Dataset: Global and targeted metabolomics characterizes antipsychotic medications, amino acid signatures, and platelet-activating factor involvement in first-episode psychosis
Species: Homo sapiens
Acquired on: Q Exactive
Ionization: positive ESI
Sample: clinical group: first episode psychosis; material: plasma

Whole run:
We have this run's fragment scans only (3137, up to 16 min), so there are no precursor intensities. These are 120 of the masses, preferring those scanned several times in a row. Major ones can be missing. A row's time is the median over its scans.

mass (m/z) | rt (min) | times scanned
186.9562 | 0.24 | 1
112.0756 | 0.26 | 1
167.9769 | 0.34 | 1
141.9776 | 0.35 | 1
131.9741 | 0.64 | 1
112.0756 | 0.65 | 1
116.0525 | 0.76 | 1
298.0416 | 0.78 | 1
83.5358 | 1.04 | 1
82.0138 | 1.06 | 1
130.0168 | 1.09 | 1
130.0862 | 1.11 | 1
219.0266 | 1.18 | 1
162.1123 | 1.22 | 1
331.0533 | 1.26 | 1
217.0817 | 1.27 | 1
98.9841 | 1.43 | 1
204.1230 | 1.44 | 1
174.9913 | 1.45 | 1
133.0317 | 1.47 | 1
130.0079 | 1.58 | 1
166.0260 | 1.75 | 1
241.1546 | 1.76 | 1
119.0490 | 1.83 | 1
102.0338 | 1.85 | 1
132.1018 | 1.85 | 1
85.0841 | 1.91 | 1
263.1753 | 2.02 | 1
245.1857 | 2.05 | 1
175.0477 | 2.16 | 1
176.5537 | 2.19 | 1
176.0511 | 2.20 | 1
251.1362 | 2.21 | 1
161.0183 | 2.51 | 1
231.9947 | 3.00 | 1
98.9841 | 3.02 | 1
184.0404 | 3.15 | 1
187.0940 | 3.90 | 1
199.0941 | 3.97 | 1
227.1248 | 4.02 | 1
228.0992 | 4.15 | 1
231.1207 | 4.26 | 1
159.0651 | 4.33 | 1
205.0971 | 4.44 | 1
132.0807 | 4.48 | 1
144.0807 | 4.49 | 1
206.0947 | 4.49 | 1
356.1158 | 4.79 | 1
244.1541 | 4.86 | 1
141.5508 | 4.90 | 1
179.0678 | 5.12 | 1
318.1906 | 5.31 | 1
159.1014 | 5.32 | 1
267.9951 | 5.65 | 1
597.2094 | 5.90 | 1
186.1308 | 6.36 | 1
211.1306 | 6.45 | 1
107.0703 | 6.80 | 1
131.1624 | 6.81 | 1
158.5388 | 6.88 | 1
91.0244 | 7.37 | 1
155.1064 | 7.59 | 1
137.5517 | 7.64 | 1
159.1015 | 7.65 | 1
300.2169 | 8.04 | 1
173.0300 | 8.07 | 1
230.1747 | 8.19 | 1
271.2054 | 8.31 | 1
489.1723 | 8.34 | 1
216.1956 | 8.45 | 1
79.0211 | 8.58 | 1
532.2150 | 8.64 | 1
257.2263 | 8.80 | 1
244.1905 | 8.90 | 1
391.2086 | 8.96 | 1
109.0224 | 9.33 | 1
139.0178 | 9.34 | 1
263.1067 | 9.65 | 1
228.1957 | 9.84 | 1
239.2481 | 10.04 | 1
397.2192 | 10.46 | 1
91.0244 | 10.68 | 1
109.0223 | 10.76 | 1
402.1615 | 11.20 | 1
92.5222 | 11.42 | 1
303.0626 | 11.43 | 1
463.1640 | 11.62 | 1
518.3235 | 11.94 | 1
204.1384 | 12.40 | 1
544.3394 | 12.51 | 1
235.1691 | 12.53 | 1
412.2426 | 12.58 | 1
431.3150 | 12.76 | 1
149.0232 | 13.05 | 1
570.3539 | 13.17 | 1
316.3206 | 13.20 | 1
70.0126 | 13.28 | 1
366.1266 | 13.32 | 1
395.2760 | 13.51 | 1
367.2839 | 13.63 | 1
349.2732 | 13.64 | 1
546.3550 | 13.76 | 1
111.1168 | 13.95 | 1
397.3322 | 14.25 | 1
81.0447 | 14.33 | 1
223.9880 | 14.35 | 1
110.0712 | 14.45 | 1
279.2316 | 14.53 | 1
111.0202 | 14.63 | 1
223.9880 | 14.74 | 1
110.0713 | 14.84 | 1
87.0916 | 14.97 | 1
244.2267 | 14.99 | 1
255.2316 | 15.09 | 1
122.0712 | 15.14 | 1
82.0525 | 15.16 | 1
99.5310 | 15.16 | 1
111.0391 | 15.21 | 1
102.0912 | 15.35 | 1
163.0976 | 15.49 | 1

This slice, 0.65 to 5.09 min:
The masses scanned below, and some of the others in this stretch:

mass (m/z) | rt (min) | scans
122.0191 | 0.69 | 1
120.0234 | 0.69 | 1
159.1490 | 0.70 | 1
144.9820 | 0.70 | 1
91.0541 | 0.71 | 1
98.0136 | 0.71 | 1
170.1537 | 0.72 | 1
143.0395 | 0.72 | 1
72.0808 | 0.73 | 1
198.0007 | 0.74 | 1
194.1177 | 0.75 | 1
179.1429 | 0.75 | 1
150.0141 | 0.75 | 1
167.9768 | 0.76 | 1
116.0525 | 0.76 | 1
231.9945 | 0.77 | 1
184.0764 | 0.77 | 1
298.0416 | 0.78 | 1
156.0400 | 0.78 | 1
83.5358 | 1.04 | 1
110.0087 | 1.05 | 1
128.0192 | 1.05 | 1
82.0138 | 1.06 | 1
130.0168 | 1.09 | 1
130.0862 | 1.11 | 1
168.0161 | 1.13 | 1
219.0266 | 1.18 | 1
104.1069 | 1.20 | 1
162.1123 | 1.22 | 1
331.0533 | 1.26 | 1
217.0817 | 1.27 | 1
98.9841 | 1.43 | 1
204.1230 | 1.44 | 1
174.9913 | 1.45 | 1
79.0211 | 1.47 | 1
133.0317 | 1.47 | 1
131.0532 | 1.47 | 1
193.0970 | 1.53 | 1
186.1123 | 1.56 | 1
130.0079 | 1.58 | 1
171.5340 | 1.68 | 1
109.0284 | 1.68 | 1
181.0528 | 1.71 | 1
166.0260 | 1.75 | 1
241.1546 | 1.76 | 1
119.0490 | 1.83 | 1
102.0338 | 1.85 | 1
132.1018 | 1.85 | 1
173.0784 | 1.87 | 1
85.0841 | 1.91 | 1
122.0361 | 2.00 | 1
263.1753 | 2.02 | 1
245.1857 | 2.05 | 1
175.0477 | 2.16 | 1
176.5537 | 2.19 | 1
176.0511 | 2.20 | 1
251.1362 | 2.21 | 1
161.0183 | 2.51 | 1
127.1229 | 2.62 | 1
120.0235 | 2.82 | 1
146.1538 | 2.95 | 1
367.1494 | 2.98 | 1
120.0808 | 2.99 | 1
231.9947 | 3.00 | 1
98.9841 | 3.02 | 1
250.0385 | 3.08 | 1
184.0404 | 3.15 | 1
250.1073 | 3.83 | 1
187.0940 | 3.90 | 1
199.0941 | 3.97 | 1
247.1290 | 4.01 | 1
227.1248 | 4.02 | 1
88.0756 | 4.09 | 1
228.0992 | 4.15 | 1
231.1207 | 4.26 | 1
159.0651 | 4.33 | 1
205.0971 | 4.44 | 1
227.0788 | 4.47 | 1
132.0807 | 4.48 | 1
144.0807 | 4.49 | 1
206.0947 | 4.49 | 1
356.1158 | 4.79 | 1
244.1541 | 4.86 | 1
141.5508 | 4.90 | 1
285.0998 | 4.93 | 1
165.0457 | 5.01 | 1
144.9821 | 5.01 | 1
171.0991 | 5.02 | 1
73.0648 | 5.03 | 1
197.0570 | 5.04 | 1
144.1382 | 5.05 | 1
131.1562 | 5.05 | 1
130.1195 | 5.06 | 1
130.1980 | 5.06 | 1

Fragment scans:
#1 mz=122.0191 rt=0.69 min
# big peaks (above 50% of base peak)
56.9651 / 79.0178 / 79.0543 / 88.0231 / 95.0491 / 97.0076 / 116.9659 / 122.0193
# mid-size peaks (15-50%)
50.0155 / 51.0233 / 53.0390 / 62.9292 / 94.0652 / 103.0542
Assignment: Low-mass fragments fit 51.0233 C4H3+. No confident formula. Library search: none.

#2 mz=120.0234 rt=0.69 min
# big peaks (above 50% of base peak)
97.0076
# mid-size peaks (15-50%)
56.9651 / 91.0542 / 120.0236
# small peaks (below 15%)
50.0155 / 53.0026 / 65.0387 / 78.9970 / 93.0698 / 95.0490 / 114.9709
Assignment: No confident formula. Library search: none.

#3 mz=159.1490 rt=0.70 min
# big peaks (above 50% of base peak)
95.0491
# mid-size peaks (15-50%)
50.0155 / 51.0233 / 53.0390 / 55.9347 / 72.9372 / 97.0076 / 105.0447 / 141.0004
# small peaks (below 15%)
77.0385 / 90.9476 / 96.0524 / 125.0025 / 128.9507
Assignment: Best ion formula, uncertain: C8H19N2O+. Some main peaks are unassigned, so the spectrum may be mixed.

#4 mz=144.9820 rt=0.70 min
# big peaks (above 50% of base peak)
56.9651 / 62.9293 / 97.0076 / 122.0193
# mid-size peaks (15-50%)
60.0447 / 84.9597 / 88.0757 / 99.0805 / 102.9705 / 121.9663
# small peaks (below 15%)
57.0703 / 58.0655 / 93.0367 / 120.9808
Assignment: Likely inorganic or metal-containing ion. A better scan would help confirm this. Confidence 0.78.

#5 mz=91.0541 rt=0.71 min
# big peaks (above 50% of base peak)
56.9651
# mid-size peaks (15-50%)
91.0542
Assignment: Best ion formula, uncertain: C7H7+. May be an in-source fragment. Some main peaks are unassigned, so the spectrum may be mixed.

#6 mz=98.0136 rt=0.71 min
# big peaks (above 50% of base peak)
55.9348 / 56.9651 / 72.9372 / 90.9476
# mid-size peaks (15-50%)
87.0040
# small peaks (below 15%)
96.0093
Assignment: Likely inorganic or metal-containing ion. Confidence 0.80.

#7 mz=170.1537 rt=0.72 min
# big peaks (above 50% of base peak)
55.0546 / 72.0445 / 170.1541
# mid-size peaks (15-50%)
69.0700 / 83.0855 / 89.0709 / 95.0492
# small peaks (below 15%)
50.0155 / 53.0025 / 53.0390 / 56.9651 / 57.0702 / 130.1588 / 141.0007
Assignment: Ion C10H20NO+, likely [M+H]+ of C10H19NO; structure open. Confidence 0.80.
Peak assignments: 53.0025 C3HO+; 53.0390 C4H5+; 55.0546 C4H7+; 57.0702 C4H9+; 69.0700 C5H9+; 72.0445 C3H6NO+ (loss of C7H14); 83.0855 C6H11+ (loss of C4H9NO); 170.1541 precursor

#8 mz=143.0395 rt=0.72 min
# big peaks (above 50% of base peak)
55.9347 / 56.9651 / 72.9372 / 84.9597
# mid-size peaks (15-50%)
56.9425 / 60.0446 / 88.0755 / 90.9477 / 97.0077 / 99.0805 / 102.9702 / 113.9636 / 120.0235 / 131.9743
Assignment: No confident formula. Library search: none.

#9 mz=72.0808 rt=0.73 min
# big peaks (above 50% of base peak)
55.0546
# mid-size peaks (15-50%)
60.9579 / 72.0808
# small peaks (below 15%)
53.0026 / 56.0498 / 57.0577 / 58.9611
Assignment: Ion C4H10N+, likely [M+H]+ of C4H9N; structure open. Confidence 0.99.
Peak assignments: 55.0546 C4H7+ (loss of NH3); 56.0498 C3H6N+ (loss of CH4); 72.0808 precursor
Ranked candidates for C4H9N [M+H]+: Pyrrolidine, C1CCNC1, p=0.12; 2,3-dimethylaziridine, CC1NC1C, p=0.04; 2,2-dimethylaziridine, CC1(C)CN1, p=0.04; butan-2-imine, CCC(C)=N, p=0.03; other, p=0.77

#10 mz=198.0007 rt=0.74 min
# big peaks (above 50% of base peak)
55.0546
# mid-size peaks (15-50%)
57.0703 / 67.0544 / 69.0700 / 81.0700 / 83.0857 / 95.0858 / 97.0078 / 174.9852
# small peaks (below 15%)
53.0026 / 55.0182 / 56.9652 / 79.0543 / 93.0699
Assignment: No confident formula. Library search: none.

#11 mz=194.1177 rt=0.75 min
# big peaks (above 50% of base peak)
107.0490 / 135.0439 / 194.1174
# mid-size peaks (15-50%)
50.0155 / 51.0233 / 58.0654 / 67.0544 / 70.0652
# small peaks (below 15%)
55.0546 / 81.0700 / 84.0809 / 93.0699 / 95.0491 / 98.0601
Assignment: Ion C11H16NO2+, likely [M+H]+ of C11H15NO2; structure open. Confidence 0.82.
Peak assignments: 50.0155 C4H2+•; 51.0233 C4H3+; 55.0546 C4H7+; 58.0654 C3H8N+; 67.0544 C5H7+; 70.0652 C4H8N+; 81.0700 C6H9+; 84.0809 C5H10N+; 93.0699 C7H9+; 95.0491 C6H7O+ (loss of C5H9NO); 98.0601 C5H8NO+ (loss of C6H8O); 107.0490 C7H7O+ (loss of C4H9NO); 135.0439 C8H7O2+ (loss of C3H9N); 194.1174 precursor

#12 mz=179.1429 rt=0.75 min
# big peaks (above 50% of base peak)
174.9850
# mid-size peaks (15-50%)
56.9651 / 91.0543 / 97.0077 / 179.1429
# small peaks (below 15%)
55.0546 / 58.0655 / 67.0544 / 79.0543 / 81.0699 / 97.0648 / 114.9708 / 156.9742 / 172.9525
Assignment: Best ion formula, uncertain: C12H19O+. Some main peaks are unassigned, so the spectrum may be mixed.

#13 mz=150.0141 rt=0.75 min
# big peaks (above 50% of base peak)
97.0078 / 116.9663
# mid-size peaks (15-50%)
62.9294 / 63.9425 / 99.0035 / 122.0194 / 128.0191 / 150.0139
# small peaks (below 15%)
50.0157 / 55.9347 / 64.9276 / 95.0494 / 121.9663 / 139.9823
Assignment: Neutral losses: CO to 122.0194. No confident formula. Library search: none.

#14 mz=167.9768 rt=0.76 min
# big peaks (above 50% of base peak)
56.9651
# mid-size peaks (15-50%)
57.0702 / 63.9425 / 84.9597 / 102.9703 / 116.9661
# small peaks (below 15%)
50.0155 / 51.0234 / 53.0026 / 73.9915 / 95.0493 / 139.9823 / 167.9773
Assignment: Likely inorganic or metal-containing ion. Confidence 0.80.

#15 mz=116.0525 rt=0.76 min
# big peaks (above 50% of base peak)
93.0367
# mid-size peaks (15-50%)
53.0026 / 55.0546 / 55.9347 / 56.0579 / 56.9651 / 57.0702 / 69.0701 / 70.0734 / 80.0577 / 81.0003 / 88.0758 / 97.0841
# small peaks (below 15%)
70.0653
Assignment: Best ion formula, uncertain: C5H10NS+. The call may need more than this one scan.

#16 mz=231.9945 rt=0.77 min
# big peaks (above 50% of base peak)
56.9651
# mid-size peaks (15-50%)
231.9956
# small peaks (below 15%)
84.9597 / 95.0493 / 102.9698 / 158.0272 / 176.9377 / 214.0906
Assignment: Reads as calcium adduct ion (CaC12H4N2O+). Confidence 0.68.

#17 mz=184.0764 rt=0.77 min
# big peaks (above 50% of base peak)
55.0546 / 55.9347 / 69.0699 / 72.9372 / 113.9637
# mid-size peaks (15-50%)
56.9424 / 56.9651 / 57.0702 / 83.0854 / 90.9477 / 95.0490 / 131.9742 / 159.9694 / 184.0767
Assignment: No confident formula. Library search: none.

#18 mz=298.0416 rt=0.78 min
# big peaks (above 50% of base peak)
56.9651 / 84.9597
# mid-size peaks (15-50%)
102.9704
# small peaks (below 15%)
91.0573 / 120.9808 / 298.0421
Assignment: Likely inorganic or metal-containing ion. A better scan would help confirm this. Confidence 0.78.

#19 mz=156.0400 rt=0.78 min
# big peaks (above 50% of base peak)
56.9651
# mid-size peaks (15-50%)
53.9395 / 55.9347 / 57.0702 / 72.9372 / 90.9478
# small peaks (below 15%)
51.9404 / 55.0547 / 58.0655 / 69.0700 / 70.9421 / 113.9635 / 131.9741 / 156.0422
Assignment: No confident formula. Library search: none.

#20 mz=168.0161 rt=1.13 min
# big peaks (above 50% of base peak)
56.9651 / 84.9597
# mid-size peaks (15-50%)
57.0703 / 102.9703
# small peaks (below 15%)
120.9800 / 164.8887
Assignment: Likely inorganic or metal-containing ion. Confidence 0.80.

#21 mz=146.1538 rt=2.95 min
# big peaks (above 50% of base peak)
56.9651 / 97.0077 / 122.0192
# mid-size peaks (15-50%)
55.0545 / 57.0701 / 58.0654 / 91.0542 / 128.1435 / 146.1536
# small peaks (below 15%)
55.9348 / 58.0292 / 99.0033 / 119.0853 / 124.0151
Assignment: Best ion formula, uncertain: C8H20NO+. The call may need more than this one scan. Some main peaks are unassigned, so the spectrum may be mixed.

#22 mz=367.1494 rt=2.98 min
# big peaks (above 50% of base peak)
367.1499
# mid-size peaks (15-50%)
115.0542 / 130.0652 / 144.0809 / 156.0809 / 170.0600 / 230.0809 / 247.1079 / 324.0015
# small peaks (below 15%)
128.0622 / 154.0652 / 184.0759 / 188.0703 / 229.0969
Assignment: Low-mass fragments fit 156.0809 C11H10N+, 144.0809 C10H10N+, 130.0652 C9H8N+, 115.0542 C9H7+. Often a marker: 130.0652 (indole methylene); isomers are possible. No confident formula. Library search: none.

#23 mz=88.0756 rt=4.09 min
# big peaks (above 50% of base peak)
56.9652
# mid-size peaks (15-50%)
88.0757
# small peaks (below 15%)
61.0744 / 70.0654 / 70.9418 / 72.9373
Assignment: Best ion formula, uncertain: C4H10NO+. Some main peaks are unassigned, so the spectrum may be mixed.

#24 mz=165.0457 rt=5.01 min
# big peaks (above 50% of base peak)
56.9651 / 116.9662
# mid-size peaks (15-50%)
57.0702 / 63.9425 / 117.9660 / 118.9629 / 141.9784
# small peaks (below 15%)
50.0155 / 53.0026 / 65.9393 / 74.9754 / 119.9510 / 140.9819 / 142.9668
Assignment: No confident formula. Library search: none.

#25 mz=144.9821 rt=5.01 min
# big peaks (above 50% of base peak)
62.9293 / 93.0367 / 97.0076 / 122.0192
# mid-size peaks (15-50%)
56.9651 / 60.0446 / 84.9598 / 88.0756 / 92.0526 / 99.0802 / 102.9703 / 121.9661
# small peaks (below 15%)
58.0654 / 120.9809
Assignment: Likely inorganic or metal-containing ion. A better scan would help confirm this. Confidence 0.78.

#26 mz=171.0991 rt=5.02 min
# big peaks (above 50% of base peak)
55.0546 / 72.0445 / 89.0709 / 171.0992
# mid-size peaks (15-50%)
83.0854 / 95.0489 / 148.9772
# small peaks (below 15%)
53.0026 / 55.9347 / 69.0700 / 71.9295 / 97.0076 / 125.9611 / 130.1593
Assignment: No confident formula. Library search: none.

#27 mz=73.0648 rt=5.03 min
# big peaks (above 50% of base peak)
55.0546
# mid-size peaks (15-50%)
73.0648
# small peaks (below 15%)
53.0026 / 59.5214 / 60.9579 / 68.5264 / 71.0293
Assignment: Ion C4H9O+, likely [M+H]+ of C4H8O; structure open. Confidence 0.96. Likely class: Organooxygen compounds.
Peak assignments: 55.0546 C4H7+ (loss of H2O); 73.0648 precursor
Ranked candidates for C4H8O [M+H]+: 2-methylpropanal, CC(C)C=O, p=0.33; Butanone, CCC(C)=O, p=0.11; other, p=0.56

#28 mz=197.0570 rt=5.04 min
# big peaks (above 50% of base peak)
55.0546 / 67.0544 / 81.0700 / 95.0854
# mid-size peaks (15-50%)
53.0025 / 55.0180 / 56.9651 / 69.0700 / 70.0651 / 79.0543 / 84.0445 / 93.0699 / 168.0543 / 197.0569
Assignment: Low-mass fragments fit 93.0699 C7H9+, 84.0445 C4H6NO+, 79.0543 C6H7+, 70.0651 C4H8N+, 69.0700 C5H9+, 67.0544 C5H7+, 55.0546 C4H7+, 55.0180 C3H3O+. Often a marker: 84.0445 (glutamate or glutamine fragment), 70.0651 (proline immonium); isomers are possible. No confident formula. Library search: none.

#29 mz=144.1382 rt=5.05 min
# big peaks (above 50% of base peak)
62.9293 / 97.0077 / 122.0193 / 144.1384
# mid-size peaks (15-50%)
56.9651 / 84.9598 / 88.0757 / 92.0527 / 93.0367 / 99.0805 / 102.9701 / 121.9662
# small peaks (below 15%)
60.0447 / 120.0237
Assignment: Ion C8H18NO+, likely [M+H]+ of C8H17NO; structure open. Some main peaks are unassigned, so the spectrum may be mixed.

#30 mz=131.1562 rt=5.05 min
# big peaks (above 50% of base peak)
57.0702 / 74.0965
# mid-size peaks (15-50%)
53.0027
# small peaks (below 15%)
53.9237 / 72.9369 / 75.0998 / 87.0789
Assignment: Low-mass fragments fit 74.0965 C4H12N+, 57.0702 C4H9+. No confident formula. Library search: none.

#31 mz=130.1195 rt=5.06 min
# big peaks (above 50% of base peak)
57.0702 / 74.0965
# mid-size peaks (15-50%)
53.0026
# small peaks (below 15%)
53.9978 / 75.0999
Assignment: Low-mass fragments fit 74.0965 C4H12N+. No confident formula. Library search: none.

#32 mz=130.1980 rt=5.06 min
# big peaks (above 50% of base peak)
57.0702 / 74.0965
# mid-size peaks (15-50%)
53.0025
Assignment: No confident formula. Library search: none.

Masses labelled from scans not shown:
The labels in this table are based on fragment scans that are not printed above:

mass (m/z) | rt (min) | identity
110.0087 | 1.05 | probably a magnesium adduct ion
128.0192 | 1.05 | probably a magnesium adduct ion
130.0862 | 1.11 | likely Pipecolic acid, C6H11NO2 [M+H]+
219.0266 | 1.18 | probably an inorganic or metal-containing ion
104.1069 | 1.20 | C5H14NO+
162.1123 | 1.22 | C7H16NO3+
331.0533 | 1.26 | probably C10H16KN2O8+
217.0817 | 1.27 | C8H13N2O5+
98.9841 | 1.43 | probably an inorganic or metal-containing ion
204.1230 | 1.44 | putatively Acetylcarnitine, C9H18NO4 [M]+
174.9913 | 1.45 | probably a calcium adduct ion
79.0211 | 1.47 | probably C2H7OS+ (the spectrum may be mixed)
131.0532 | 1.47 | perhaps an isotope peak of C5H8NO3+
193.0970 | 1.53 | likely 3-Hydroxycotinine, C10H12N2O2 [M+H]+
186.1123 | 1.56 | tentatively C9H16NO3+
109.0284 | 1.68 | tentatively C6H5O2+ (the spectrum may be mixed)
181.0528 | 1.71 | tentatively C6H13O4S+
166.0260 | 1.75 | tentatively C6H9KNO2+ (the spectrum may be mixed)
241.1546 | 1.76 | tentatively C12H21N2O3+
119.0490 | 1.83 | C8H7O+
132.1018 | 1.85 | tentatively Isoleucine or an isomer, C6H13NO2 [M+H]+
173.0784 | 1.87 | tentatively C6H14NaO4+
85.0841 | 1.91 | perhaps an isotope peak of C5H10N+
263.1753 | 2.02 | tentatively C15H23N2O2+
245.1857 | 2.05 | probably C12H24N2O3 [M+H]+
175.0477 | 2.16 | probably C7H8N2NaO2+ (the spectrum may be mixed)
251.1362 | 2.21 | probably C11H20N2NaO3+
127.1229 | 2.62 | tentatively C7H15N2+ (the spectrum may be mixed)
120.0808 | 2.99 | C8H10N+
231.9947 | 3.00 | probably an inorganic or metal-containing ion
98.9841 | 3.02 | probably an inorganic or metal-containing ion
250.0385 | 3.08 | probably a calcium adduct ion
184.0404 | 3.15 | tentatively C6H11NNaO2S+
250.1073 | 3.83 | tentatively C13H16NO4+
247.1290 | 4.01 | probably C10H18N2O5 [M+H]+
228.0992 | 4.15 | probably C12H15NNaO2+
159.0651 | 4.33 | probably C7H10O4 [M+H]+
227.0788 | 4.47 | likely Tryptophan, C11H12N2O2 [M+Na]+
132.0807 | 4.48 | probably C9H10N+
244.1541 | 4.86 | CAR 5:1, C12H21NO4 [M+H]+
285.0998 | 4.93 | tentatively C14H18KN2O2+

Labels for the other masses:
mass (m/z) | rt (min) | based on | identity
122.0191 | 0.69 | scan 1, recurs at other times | unknown (perhaps background, or a peak's tail)
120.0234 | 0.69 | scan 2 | unknown
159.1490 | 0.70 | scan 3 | tentatively C8H19N2O+ (the spectrum may be mixed)
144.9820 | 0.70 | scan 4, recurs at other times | probably an inorganic or metal-containing ion (perhaps background, or a peak's tail)
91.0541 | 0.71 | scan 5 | tentatively C7H7+ (the spectrum may be mixed)
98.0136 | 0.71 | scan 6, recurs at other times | probably an inorganic or metal-containing ion (perhaps background, or a peak's tail)
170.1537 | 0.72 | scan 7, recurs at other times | probably C10H19NO [M+H]+ (perhaps background, or a peak's tail)
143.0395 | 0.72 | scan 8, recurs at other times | unknown (perhaps background, or a peak's tail)
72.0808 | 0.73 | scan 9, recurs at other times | probably C4H9N [M+H]+ (perhaps background, or a peak's tail)
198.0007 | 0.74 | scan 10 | unknown
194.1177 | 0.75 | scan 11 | probably C11H15NO2 [M+H]+
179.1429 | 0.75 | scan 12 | tentatively C12H19O+ (the spectrum may be mixed)
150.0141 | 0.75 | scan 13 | unknown
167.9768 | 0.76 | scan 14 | probably an inorganic or metal-containing ion
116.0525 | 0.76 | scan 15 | tentatively C5H10NS+
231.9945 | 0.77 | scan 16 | probably a calcium adduct ion
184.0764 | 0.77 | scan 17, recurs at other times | unknown (perhaps background, or a peak's tail)
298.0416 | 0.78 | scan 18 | probably an inorganic or metal-containing ion
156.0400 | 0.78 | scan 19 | unknown
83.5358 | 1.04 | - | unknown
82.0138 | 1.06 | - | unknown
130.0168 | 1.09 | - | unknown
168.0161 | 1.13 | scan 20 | probably an inorganic or metal-containing ion
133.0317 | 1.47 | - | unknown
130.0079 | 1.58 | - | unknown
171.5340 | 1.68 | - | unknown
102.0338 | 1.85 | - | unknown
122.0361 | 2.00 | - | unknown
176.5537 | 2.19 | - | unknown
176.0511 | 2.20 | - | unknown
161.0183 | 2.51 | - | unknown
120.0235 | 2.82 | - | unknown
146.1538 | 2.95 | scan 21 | tentatively C8H20NO+ (the spectrum may be mixed)
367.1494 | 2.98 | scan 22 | unknown
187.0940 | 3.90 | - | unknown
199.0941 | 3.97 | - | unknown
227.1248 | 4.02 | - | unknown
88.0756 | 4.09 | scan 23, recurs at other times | tentatively C4H10NO+ (the spectrum may be mixed) (perhaps background, or a peak's tail)
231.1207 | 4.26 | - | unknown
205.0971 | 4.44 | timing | probably [M+H]+ of the molecule that gives 227.0788 (likely Tryptophan)
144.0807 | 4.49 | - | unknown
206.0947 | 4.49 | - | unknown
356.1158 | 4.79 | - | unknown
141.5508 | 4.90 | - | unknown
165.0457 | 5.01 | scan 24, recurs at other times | unknown (perhaps background, or a peak's tail)
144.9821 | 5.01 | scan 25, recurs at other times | probably an inorganic or metal-containing ion (perhaps background, or a peak's tail)
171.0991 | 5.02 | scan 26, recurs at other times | unknown (perhaps background, or a peak's tail)
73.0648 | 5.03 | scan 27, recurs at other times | probably C4H8O [M+H]+ (perhaps background, or a peak's tail)
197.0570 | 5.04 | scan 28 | unknown
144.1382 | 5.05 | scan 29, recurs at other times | probably C8H17NO [M+H]+ (the spectrum may be mixed) (perhaps background, or a peak's tail)
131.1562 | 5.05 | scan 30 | unknown
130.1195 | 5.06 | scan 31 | unknown
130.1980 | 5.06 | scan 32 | unknown

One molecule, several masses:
- At 4.47 min, 2 masses probably come from one molecule, likely Tryptophan (C11H12N2O2): 227.0788 [M+Na]+ and 205.0971 [M+H]+.